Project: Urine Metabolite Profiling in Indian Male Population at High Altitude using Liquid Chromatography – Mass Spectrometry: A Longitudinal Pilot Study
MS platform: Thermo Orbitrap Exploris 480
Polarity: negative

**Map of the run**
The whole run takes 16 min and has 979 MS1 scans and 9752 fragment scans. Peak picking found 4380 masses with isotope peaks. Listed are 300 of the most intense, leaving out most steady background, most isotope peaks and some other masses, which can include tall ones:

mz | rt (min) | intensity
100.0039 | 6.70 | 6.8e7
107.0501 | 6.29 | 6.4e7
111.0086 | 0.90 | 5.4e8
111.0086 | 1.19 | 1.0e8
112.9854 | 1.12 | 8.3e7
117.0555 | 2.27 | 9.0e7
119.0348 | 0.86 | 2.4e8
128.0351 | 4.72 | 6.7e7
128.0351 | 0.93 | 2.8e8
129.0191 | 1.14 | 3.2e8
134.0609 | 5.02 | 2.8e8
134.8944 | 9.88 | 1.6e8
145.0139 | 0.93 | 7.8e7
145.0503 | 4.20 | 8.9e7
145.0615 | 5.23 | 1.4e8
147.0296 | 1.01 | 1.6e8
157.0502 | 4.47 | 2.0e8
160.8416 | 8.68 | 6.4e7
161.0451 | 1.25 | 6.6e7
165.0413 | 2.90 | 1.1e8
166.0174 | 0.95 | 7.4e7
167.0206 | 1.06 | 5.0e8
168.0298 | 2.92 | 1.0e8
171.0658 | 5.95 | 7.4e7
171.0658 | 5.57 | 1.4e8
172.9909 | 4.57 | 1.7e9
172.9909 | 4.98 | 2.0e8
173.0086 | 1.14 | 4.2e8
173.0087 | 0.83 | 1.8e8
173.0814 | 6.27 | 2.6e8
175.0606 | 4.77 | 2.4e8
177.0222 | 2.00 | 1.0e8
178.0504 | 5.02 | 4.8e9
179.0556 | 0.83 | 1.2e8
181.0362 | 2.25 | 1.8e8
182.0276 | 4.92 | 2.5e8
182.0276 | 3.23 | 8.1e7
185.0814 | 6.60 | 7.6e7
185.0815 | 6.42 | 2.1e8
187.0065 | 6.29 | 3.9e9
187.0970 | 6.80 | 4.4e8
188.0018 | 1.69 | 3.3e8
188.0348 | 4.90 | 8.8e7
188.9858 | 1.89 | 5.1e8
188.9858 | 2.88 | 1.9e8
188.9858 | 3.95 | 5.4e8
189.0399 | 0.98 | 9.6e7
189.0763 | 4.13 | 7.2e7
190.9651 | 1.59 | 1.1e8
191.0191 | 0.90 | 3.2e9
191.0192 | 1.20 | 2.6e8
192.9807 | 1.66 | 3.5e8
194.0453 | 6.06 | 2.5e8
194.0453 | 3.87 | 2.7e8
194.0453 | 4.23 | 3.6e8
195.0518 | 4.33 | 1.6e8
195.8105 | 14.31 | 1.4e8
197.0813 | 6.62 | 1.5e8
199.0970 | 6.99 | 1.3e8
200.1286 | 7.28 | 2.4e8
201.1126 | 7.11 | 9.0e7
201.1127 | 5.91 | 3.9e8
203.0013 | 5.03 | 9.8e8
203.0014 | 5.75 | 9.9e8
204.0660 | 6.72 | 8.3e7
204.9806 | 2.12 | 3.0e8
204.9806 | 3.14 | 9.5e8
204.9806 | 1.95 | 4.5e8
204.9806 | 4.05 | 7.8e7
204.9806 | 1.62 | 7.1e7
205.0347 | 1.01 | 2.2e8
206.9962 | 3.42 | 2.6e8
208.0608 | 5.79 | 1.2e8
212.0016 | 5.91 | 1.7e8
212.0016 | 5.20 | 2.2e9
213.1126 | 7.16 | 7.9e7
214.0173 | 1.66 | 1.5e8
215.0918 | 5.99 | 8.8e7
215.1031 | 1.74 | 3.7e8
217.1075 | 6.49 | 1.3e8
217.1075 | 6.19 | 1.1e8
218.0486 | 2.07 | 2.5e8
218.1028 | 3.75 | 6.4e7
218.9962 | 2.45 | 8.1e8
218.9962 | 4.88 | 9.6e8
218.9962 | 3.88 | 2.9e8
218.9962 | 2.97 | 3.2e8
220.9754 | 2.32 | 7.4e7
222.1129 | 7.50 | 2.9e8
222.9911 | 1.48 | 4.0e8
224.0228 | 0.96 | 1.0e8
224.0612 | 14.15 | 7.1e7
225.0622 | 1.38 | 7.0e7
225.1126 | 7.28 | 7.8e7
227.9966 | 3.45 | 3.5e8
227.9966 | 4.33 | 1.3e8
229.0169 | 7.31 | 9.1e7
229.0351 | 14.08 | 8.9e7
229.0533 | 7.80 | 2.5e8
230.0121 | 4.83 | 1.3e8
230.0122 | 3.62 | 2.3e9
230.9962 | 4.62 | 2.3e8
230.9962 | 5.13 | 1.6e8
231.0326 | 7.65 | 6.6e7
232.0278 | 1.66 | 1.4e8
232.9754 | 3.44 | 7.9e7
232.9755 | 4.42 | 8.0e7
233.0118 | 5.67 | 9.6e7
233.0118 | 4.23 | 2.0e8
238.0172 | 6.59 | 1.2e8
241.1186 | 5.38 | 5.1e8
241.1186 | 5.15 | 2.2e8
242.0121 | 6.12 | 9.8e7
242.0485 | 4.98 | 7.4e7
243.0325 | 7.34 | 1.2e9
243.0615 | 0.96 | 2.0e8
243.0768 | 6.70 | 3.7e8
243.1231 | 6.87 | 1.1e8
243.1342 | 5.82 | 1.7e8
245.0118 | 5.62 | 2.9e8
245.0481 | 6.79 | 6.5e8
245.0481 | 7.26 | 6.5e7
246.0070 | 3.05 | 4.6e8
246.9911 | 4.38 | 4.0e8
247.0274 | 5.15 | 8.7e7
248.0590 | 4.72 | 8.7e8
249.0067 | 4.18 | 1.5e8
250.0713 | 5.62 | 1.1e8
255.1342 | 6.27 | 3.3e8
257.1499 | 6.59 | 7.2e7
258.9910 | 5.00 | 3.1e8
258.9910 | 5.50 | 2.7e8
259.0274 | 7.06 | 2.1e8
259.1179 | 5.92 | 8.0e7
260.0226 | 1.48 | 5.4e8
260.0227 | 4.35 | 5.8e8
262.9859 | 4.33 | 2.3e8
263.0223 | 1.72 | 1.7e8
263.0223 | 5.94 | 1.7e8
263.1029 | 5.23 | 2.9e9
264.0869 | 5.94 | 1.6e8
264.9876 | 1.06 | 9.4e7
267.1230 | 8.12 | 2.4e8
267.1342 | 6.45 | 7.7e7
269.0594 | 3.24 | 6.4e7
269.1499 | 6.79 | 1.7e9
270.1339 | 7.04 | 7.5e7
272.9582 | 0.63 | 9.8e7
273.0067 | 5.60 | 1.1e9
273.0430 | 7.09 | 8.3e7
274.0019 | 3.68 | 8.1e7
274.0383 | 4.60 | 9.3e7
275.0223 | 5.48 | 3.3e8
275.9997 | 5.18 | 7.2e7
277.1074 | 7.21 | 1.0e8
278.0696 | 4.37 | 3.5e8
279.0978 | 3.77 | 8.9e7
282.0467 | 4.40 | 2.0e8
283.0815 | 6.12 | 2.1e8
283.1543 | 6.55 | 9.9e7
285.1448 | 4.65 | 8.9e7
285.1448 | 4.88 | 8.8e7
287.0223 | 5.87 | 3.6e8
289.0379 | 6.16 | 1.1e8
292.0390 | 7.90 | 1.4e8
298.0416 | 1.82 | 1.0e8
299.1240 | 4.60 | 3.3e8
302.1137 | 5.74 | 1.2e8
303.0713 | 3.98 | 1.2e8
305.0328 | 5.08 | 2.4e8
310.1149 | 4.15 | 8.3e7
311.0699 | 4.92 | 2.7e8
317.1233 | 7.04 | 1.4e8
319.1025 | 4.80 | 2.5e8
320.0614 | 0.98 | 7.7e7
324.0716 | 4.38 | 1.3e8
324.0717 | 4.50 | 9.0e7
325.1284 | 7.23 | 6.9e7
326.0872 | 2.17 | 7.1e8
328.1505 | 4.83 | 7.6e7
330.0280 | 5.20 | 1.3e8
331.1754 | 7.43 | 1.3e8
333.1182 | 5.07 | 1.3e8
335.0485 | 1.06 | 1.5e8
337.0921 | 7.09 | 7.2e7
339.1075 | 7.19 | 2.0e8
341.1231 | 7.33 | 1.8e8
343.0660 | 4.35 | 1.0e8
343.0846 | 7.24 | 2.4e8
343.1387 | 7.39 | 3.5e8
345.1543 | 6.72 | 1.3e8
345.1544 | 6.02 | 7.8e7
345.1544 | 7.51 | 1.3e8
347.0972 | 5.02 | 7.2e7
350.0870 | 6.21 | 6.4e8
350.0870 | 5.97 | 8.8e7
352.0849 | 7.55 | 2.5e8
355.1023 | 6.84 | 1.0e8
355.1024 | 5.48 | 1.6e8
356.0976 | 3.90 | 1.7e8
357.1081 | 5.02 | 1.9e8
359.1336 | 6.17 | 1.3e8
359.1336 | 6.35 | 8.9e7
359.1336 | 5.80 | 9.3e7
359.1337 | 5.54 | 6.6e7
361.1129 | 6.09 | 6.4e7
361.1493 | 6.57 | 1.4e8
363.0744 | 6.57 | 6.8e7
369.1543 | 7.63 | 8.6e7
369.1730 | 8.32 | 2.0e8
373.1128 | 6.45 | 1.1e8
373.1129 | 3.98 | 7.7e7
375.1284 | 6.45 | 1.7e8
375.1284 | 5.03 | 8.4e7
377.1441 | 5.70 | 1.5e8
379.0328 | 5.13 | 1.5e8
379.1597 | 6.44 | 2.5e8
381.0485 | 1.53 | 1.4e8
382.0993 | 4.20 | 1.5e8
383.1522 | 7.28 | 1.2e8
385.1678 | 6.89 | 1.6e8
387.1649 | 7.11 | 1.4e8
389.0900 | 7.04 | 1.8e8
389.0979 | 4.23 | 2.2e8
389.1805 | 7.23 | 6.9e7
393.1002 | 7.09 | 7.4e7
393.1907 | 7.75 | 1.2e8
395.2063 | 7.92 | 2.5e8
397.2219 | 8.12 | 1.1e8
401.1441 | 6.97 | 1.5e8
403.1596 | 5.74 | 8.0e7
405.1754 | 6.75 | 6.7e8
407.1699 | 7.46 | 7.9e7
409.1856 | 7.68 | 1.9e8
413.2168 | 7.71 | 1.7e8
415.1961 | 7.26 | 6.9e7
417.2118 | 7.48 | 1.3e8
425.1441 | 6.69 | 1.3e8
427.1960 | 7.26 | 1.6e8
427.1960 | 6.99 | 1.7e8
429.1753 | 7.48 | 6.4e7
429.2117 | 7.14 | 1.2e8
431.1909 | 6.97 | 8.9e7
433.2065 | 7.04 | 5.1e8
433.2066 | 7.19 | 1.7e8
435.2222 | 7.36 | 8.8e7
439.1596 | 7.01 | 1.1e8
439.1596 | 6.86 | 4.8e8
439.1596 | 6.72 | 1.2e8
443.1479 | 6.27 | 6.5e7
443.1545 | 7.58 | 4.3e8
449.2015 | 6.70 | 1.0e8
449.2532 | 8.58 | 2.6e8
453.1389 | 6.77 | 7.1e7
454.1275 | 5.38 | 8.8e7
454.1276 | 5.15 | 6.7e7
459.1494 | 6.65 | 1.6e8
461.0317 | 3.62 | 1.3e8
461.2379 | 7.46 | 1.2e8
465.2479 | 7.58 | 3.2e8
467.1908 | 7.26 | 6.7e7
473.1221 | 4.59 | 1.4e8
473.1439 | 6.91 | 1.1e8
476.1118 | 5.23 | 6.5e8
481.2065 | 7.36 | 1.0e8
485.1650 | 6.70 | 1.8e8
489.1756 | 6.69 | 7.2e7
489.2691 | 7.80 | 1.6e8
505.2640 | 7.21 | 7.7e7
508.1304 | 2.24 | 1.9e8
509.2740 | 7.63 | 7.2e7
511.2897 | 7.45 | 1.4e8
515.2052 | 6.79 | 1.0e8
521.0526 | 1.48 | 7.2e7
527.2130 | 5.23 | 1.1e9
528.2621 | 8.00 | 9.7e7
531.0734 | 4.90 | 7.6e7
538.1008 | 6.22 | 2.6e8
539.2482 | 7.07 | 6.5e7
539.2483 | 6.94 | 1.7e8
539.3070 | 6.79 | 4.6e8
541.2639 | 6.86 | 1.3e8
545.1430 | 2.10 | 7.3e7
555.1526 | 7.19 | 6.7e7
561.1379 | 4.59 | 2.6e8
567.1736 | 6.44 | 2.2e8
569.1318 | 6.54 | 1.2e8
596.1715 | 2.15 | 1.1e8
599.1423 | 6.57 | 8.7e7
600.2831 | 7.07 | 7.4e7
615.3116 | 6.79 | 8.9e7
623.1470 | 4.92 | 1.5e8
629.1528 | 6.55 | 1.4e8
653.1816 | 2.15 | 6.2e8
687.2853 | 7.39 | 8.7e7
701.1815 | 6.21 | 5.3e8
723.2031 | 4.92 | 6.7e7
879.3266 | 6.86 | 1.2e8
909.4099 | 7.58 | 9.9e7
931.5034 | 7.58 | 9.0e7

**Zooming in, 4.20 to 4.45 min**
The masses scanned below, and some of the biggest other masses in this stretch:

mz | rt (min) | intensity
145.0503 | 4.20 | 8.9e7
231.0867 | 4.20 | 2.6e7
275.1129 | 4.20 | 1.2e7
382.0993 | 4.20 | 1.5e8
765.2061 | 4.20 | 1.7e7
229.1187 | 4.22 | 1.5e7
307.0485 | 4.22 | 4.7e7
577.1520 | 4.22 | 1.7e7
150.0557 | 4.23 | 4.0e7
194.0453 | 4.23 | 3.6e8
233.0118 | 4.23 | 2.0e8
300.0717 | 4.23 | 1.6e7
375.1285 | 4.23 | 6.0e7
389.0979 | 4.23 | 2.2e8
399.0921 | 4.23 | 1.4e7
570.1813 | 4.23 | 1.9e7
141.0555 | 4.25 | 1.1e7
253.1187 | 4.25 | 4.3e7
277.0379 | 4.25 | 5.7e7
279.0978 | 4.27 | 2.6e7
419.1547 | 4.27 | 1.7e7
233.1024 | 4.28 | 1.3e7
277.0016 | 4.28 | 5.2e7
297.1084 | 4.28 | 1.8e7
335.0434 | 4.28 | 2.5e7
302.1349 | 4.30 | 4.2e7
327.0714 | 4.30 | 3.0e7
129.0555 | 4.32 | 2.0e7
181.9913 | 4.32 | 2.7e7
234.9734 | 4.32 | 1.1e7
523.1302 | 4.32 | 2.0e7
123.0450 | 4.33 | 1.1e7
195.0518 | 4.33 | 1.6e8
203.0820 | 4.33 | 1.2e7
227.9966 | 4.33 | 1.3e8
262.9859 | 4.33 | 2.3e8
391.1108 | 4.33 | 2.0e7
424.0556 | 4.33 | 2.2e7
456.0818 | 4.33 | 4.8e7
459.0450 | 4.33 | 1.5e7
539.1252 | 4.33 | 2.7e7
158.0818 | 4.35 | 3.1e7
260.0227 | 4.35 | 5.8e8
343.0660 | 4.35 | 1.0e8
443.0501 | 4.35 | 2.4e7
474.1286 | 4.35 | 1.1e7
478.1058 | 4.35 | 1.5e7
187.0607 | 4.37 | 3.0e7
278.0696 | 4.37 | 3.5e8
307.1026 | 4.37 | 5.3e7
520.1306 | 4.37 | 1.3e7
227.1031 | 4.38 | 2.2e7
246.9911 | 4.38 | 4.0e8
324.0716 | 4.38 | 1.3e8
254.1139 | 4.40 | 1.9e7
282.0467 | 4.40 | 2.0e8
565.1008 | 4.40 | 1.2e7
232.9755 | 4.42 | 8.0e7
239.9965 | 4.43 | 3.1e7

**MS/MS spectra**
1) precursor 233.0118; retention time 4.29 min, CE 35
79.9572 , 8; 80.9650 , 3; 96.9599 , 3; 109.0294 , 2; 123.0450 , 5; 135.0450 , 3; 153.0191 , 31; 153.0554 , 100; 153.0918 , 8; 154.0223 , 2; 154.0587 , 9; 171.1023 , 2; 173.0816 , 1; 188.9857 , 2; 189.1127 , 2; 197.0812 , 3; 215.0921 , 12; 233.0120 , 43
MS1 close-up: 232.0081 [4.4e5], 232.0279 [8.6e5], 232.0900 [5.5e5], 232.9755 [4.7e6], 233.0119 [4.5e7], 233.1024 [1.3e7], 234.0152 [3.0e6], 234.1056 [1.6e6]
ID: C8H9O6S-; most likely C8H10O6S as [M-H]-. No structure assigned. Class: Organic sulfuric acids and derivatives.
Ranked candidates for C8H10O6S [M-H]-: Hydroxy Tyrosol 4-Sulfate, O=S(=O)(O)Oc1ccc(CCO)cc1O 8%; Hydroxytyrosol 3'-sulfate, O=S(=O)(O)Oc1cc(CCO)ccc1O 6%; other 86%

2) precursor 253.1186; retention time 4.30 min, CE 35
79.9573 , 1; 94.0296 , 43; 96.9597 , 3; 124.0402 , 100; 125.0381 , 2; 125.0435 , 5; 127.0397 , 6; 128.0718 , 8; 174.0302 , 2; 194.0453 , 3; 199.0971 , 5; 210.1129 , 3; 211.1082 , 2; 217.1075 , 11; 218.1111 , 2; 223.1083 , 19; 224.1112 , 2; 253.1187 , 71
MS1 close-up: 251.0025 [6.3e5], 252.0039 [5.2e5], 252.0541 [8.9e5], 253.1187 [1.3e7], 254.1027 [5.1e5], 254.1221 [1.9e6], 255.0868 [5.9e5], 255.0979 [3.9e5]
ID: C12H17N2O4-; most likely C12H18N2O4 as [M-H]-. No structure assigned.
Ranked candidates for C12H18N2O4 [M-H]-: pyrraline, NC(CCCCn1c(C=O)ccc1CO)C(=O)O 23%; Pyridosine, Cc1cc(=O)c(O)cn1CCCCC(N)C(=O)O 6%; NC(CCCC[n+]1cc([O-])cc(CO)c1)C(=O)O 3%; CCCCC(Nn1c(C=O)ccc1CO)C(=O)O 3%; other 65%

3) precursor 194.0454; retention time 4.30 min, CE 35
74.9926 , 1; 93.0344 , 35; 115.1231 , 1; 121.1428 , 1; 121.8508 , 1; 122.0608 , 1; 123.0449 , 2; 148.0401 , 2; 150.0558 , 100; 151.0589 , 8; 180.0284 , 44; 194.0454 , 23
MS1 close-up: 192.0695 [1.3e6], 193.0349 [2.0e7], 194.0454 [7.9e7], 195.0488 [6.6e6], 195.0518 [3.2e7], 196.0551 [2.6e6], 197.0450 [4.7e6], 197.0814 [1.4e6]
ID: C9H8NO4-; most likely C9H9NO4 as [M-H]-. No structure assigned.
Ranked candidates for C9H9NO4 [M-H]-: m-Hydroxyhippuric acid, O=C(O)CNC(=O)c1cccc(O)c1 36%; Salicyluric acid, O=C(O)CNC(=O)c1ccccc1O 7%; other 57%

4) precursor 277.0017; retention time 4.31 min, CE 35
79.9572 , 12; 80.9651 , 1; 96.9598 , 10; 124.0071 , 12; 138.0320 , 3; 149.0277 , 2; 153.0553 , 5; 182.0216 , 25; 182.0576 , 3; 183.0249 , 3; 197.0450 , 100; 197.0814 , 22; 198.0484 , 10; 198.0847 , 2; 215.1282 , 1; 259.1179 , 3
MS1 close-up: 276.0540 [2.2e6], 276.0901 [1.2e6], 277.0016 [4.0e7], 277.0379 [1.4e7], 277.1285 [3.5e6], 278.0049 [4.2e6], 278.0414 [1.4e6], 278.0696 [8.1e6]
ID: Level 3: C9H10O8S | [M-H]- | Syringic acid sulfate or isomer | COc1cc(C(=O)O)cc(OC)c1OS(=O)(=O)O

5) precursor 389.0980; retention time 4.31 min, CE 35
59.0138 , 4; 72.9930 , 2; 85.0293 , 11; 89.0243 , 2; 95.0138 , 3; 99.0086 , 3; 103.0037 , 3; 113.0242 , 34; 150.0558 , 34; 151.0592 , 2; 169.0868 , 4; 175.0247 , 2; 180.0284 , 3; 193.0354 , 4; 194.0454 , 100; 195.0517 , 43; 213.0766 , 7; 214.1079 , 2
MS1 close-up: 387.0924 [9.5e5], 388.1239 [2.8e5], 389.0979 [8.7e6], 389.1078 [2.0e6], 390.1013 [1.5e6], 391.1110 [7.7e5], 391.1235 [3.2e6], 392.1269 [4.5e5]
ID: Elutes with scan 3, and the two masses fit one molecule, C9H9NO4, as [M-H]- there and [2M-H]- here. The ion is then C18H17N2O8-.

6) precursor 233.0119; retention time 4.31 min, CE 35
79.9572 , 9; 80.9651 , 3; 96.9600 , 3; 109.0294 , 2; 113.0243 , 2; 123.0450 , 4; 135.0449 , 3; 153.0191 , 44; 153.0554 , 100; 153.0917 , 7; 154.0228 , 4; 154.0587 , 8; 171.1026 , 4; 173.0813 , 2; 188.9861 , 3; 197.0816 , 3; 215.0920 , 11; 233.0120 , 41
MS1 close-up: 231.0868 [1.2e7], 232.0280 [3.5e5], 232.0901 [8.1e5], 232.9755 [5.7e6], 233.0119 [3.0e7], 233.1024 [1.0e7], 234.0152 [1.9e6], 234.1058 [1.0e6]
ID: C8H9O6S-; most likely C8H10O6S as [M-H]-. No structure assigned.
Ranked candidates for C8H10O6S [M-H]-: Hydroxy Tyrosol 4-Sulfate, O=S(=O)(O)Oc1ccc(CCO)cc1O 8%; Hydroxytyrosol 3'-sulfate, O=S(=O)(O)Oc1cc(CCO)ccc1O 6%; other 86%

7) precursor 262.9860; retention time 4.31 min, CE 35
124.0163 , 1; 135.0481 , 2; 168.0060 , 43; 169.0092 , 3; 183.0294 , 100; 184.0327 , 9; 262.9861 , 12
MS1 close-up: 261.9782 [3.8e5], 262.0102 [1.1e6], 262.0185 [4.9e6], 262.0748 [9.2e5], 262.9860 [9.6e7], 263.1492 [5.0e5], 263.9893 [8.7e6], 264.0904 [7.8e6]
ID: The ion is C8H7O8S-. Class: Benzene and substituted derivatives.

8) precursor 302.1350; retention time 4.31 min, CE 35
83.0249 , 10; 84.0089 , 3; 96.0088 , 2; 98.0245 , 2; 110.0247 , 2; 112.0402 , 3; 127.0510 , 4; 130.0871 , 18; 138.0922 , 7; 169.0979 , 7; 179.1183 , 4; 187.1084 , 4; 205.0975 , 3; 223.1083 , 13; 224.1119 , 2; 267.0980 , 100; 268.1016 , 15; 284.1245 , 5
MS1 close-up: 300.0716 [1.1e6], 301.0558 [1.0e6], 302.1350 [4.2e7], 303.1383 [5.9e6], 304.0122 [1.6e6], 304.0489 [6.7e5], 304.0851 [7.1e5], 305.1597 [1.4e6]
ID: C12H20N3O6-; most likely C12H21N3O6 as [M-H]-. No structure assigned. Class: Polypeptides.
Ranked candidates for C12H21N3O6 [M-H]-: Asp-Gly-Leu, CC(C)CC(NC(=O)CNC(=O)C(N)CC(=O)O)C(=O)O 18%; Asp-Gly-Ile, CCC(C)C(NC(=O)CNC(=O)C(N)CC(=O)O)C(=O)O 8%; other 74%

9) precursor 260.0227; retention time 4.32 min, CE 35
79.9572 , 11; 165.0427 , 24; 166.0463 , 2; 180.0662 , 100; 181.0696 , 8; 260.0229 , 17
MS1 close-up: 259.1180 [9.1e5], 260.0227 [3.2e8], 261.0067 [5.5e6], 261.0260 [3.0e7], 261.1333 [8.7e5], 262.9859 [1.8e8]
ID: The ion is C9H10NO6S-.

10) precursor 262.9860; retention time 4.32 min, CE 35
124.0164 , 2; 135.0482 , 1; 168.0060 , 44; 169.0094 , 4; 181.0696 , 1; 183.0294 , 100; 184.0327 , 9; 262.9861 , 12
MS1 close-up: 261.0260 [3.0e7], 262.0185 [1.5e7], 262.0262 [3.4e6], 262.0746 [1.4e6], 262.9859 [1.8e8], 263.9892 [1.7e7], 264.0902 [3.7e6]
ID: C8H7O8S-; most likely C8H8O8S as [M-H]-. No structure assigned. Class: Benzene and substituted derivatives.
Ranked candidates for C8H8O8S [M-H]-: 3-hydroxy-5-methoxy-4-(sulfooxy)benzoic acid, COc1cc(C(=O)O)cc(O)c1OS(=O)(=O)O 30%; Methylgallic O-sulfate, COc1c(O)cc(C(=O)O)cc1OS(=O)(=O)O 19%; 4-hydroxy-3-methoxy-5-sulfooxybenzoic acid, COc1cc(C(=O)O)cc(OS(=O)(=O)O)c1O 11%; other 40%

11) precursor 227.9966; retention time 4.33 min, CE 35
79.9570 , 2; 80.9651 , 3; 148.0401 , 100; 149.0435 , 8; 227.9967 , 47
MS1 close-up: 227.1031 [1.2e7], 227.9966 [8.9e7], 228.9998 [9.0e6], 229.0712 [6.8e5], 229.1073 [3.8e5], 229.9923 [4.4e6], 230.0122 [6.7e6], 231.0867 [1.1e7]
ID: The ion is C8H6NO5S-.

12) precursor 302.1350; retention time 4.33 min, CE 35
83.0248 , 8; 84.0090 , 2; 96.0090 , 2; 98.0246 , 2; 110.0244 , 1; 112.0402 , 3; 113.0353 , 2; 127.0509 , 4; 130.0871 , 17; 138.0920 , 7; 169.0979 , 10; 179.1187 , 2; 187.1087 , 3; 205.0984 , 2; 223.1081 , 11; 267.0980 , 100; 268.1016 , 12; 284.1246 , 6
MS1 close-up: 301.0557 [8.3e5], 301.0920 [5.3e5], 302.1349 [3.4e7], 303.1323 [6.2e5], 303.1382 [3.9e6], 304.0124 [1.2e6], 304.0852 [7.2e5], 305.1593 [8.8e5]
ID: C12H20N3O6-; most likely C12H21N3O6 as [M-H]-. No structure assigned. Class: Polypeptides.
Ranked candidates for C12H21N3O6 [M-H]-: Asp-Gly-Leu, CC(C)CC(NC(=O)CNC(=O)C(N)CC(=O)O)C(=O)O 18%; Asp-Gly-Ile, CCC(C)C(NC(=O)CNC(=O)C(N)CC(=O)O)C(=O)O 8%; other 74%

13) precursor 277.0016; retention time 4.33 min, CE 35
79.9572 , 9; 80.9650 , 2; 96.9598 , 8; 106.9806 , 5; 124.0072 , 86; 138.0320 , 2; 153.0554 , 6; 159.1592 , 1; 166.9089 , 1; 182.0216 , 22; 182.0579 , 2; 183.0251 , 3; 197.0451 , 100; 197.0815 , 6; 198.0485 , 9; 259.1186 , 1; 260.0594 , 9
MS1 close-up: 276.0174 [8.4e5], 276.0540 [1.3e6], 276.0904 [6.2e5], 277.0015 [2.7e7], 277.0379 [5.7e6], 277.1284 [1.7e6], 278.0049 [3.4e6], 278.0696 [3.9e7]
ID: Mass differences fit SO3 to 197.0451. Likely Syringic acid sulfate, COc1cc(C(=O)O)cc(OC)c1OS(=O)(=O)O or a close isomer (C9H10O8S, [M-H]-). Class: Benzene and substituted derivatives.
Ranked candidates for C9H10O8S [M-H]-: Syringic acid sulfate, COc1cc(C(=O)O)cc(OC)c1OS(=O)(=O)O 19%; other 81%

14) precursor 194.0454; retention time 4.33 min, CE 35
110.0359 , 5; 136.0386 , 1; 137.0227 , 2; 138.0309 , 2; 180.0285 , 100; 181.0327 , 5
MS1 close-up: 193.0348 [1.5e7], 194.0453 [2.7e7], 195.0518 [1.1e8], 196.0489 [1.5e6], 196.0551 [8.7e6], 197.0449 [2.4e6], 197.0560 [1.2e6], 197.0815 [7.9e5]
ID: The ion is C9H8NO4-. This scan alone may not settle the call.

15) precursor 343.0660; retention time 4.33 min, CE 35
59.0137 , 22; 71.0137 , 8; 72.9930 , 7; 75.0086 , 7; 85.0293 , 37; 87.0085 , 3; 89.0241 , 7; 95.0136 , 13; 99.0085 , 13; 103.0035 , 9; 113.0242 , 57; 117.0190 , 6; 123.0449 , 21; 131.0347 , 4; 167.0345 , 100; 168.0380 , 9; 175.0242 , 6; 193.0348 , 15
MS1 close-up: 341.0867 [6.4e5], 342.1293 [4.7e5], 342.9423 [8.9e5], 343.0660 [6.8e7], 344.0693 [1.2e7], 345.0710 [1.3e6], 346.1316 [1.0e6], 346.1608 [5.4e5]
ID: Mass differences fit C6H8O6 to 167.0345. Tentatively Vanillic acid glucuronide, COc1cc(C(=O)OC2OC(C(=O)O)C(O)C(O)C2O)ccc1O or a related isomer (C14H16O10, [M-H]-).

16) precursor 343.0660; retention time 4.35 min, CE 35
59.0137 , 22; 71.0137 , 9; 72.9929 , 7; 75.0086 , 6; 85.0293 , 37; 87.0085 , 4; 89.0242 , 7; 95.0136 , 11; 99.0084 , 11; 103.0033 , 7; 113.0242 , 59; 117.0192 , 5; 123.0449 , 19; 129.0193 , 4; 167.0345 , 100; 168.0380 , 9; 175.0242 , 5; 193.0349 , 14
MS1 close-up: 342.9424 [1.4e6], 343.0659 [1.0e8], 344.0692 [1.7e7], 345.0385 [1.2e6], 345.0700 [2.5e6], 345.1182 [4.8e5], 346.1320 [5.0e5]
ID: Mass differences fit C6H8O6 to 167.0345. Tentatively Vanillic acid glucuronide, COc1cc(C(=O)OC2OC(C(=O)O)C(O)C(O)C2O)ccc1O or a related isomer (C14H16O10, [M-H]-).

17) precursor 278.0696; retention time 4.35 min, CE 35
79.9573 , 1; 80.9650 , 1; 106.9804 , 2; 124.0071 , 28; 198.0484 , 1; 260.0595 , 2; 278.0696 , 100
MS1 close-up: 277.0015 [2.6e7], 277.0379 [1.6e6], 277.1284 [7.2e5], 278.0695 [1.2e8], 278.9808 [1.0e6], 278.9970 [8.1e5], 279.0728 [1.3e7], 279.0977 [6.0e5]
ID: C10H16NO6S-; most likely C10H17NO6S as [M-H]-. No structure assigned.

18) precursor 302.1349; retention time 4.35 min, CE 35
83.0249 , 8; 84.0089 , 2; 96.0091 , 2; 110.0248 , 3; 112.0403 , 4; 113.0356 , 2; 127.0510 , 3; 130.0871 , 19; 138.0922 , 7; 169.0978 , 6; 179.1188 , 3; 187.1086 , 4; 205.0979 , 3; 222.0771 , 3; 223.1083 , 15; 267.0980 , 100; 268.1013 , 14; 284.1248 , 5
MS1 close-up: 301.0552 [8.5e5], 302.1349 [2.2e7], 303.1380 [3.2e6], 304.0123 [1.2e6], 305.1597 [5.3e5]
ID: C12H20N3O6-; most likely C12H21N3O6 as [M-H]-. No structure assigned. Class: Polypeptides.
Ranked candidates for C12H21N3O6 [M-H]-: Asp-Gly-Leu, CC(C)CC(NC(=O)CNC(=O)C(N)CC(=O)O)C(=O)O 18%; Asp-Gly-Ile, CCC(C)C(NC(=O)CNC(=O)C(N)CC(=O)O)C(=O)O 8%; other 74%

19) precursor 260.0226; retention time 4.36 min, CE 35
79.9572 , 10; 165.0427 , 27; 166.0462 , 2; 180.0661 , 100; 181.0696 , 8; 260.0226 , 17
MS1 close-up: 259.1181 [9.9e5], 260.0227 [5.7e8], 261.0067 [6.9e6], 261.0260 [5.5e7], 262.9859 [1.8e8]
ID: The ion is C9H10NO6S-.

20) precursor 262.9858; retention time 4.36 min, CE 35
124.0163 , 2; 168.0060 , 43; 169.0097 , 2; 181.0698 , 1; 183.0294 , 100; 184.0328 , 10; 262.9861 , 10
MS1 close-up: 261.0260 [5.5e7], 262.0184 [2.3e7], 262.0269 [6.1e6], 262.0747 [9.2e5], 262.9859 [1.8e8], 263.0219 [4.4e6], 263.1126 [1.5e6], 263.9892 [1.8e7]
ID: C8H7O8S-; most likely C8H8O8S as [M-H]-. No structure assigned. Class: Benzene and substituted derivatives.
Ranked candidates for C8H8O8S [M-H]-: 3-hydroxy-5-methoxy-4-(sulfooxy)benzoic acid, COc1cc(C(=O)O)cc(O)c1OS(=O)(=O)O 30%; Methylgallic O-sulfate, COc1c(O)cc(C(=O)O)cc1OS(=O)(=O)O 19%; 4-hydroxy-3-methoxy-5-sulfooxybenzoic acid, COc1cc(C(=O)O)cc(OS(=O)(=O)O)c1O 11%; other 40%

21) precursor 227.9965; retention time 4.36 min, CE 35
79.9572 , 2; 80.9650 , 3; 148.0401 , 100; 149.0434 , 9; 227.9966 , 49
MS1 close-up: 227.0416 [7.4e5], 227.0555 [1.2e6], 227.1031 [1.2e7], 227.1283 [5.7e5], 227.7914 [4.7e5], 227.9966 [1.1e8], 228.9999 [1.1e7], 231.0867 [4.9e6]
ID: C8H6NO5S-; most likely C8H7NO5S as [M-H]-. No structure assigned.
Ranked candidates for C8H7NO5S [M-H]-: (2-oxo-1,3-dihydroindol-5-yl) hydrogen sulfate, O=C1Cc2cc(OS(=O)(=O)O)ccc2N1 24%; (5-hydroxy-1H-indol-6-yl) hydrogen sulfate, O=S(=O)(O)Oc1cc2[nH]ccc2cc1O 6%; 5,6-dihydroxyindole-1-sulfonic acid, O=S(=O)(O)n1ccc2cc(O)c(O)cc21 5%; other 65%

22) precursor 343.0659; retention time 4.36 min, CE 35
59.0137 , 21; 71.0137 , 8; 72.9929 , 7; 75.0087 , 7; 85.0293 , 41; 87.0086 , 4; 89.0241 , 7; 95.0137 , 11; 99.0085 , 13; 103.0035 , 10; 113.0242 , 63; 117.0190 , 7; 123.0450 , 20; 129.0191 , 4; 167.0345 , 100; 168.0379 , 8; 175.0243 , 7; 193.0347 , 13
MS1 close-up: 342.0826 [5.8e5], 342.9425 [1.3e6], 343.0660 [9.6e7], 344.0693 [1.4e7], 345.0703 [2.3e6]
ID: Mass differences fit C6H8O6 to 167.0345. Tentatively Vanillic acid glucuronide, COc1cc(C(=O)OC2OC(C(=O)O)C(O)C(O)C2O)ccc1O or a related isomer (C14H16O10, [M-H]-).

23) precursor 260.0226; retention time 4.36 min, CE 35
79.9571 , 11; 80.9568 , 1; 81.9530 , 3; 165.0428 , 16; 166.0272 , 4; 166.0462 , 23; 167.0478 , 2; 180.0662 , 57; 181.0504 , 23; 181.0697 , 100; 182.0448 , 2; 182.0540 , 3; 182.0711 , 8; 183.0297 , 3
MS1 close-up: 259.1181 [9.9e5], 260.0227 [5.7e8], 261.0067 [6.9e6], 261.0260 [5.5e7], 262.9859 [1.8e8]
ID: Mass differences fit SO3 to 180.0662. C9H10NO6S-; most likely C9H11NO6S as [M-H]-. No structure assigned. Some main peaks are unassigned, so the spectrum may be mixed.

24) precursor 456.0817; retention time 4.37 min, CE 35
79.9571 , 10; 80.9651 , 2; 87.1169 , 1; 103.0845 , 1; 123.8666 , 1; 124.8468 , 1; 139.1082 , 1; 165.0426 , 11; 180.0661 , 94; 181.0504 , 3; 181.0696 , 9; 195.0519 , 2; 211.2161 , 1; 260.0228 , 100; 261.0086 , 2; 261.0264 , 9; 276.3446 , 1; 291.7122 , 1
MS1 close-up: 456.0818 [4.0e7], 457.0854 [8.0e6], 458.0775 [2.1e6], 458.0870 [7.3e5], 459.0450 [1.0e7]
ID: Not annotated.

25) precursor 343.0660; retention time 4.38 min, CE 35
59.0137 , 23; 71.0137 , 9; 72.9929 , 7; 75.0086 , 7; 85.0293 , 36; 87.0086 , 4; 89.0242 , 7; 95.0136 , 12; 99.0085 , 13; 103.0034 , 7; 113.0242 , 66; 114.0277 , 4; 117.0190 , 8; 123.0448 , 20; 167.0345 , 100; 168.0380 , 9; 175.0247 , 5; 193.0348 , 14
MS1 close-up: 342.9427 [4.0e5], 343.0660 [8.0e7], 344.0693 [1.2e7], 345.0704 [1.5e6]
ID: Mass differences fit C6H8O6 to 167.0345. Tentatively Vanillic acid glucuronide, COc1cc(C(=O)OC2OC(C(=O)O)C(O)C(O)C2O)ccc1O or a related isomer (C14H16O10, [M-H]-).

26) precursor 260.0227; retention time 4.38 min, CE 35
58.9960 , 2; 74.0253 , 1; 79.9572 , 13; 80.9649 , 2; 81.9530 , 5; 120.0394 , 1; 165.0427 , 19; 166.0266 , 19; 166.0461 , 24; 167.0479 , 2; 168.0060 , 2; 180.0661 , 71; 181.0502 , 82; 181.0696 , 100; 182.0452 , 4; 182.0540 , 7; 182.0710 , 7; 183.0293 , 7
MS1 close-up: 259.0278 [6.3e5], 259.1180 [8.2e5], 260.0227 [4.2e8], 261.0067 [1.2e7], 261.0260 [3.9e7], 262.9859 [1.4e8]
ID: Mass differences fit SO3 to 180.0661. C9H10NO6S-; most likely C9H11NO6S as [M-H]-. No structure assigned.

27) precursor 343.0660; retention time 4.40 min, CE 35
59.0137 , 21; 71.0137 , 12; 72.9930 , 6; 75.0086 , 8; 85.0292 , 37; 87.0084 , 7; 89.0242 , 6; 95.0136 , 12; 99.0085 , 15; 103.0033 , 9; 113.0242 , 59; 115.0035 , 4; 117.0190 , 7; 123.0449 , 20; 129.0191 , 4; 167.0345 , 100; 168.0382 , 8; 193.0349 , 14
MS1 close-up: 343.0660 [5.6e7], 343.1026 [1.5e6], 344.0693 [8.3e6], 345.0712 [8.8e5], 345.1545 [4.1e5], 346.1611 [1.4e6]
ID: Mass differences fit C6H8O6 to 167.0345. Tentatively Vanillic acid glucuronide, COc1cc(C(=O)OC2OC(C(=O)O)C(O)C(O)C2O)ccc1O or a related isomer (C14H16O10, [M-H]-).

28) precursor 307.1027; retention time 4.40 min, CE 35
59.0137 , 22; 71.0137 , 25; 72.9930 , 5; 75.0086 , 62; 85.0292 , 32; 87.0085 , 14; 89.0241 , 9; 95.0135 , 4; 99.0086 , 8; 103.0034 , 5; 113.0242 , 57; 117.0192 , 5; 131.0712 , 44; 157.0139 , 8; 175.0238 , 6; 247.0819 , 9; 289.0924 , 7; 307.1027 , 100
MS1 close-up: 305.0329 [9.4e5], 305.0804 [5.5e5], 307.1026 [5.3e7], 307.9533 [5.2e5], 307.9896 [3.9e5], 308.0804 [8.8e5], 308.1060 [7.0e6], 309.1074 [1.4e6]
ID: The ion is C12H19O9-.

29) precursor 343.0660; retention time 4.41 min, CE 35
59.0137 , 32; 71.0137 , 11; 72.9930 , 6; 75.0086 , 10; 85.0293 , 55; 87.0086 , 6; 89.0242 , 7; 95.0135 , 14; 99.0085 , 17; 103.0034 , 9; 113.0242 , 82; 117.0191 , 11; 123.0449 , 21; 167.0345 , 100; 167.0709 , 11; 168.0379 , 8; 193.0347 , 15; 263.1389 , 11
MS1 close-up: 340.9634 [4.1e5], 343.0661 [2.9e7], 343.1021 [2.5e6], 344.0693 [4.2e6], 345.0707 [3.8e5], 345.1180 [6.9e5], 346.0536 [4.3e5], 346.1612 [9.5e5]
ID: Mass differences fit C6H8O6 to 167.0345. Tentatively Vanillic acid glucuronide, COc1cc(C(=O)OC2OC(C(=O)O)C(O)C(O)C2O)ccc1O or a related isomer (C14H16O10, [M-H]-).

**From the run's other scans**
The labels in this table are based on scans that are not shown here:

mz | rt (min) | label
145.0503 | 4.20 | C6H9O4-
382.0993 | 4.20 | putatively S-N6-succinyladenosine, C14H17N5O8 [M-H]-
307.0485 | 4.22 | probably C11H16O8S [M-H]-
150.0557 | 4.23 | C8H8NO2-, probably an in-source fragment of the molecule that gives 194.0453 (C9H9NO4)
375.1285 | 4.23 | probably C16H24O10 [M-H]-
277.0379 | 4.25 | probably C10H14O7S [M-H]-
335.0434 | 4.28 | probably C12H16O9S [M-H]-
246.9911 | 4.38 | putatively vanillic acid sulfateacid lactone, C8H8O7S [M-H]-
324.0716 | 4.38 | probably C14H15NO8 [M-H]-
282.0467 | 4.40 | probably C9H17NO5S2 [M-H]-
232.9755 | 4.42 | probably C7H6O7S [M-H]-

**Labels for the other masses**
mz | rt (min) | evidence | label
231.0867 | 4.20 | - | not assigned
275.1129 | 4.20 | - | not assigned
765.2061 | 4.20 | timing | probably [2M-H]- of the molecule that gives 382.0993 (putatively S-N6-succinyladenosine)
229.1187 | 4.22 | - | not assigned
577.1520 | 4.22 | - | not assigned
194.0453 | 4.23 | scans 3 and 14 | probably C9H9NO4 [M-H]-
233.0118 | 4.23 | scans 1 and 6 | probably C8H10O6S [M-H]-
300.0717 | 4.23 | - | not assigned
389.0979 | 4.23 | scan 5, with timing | probably [2M-H]- of the molecule that gives 194.0453 (C9H9NO4)
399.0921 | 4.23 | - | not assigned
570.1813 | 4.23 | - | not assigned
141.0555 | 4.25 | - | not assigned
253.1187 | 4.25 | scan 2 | probably C12H18N2O4 [M-H]-
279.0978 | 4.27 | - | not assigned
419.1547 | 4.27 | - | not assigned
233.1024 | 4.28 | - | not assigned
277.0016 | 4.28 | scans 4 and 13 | likely Syringic acid sulfate or an isomer, C9H10O8S [M-H]-
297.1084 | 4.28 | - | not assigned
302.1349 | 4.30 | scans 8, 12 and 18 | probably C12H21N3O6 [M-H]-
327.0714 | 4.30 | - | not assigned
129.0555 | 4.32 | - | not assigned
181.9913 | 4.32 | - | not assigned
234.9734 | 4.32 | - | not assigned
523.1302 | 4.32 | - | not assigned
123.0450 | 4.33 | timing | probably an in-source fragment of the molecule that gives 343.0660 (tentatively Vanillic acid glucuronide or an isomer)
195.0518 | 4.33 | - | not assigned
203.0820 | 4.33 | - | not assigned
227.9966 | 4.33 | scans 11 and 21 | probably C8H7NO5S [M-H]-
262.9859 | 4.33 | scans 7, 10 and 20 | probably C8H8O8S [M-H]-
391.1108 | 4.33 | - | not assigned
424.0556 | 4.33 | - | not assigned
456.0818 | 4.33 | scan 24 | not assigned
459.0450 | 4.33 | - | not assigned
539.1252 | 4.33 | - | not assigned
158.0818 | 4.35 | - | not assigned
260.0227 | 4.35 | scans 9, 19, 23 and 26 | probably C9H11NO6S [M-H]- (the spectrum may be mixed)
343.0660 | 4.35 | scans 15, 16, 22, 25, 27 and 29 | tentatively Vanillic acid glucuronide or an isomer, C14H16O10 [M-H]-
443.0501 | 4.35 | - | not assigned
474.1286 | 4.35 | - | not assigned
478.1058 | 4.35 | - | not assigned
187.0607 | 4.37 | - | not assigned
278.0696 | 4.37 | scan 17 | probably C10H17NO6S [M-H]-
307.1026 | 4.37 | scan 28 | C12H19O9-
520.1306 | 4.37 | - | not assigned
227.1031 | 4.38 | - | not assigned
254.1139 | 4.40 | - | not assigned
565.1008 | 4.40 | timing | probably [2M-H]- of the molecule that gives 282.0467 (C9H17NO5S2)
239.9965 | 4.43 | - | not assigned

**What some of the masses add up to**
- At 4.20 min, 2 masses probably come from one molecule, putatively S-N6-succinyladenosine (C14H17N5O8): 382.0993 [M-H]- and 765.2061 [2M-H]-.
- At 4.23 min, 3 masses probably come from one molecule, C9H9NO4: 194.0453 [M-H]-, 389.0979 [2M-H]- and 150.0557 fragment.
- At 4.35 min, 2 masses probably come from one molecule, tentatively Vanillic acid glucuronide or an isomer (C14H16O10): 343.0660 [M-H]- and 123.0450 fragment.
- At 4.40 min, 2 masses probably come from one molecule, C9H17NO5S2: 282.0467 [M-H]- and 565.1008 [2M-H]-.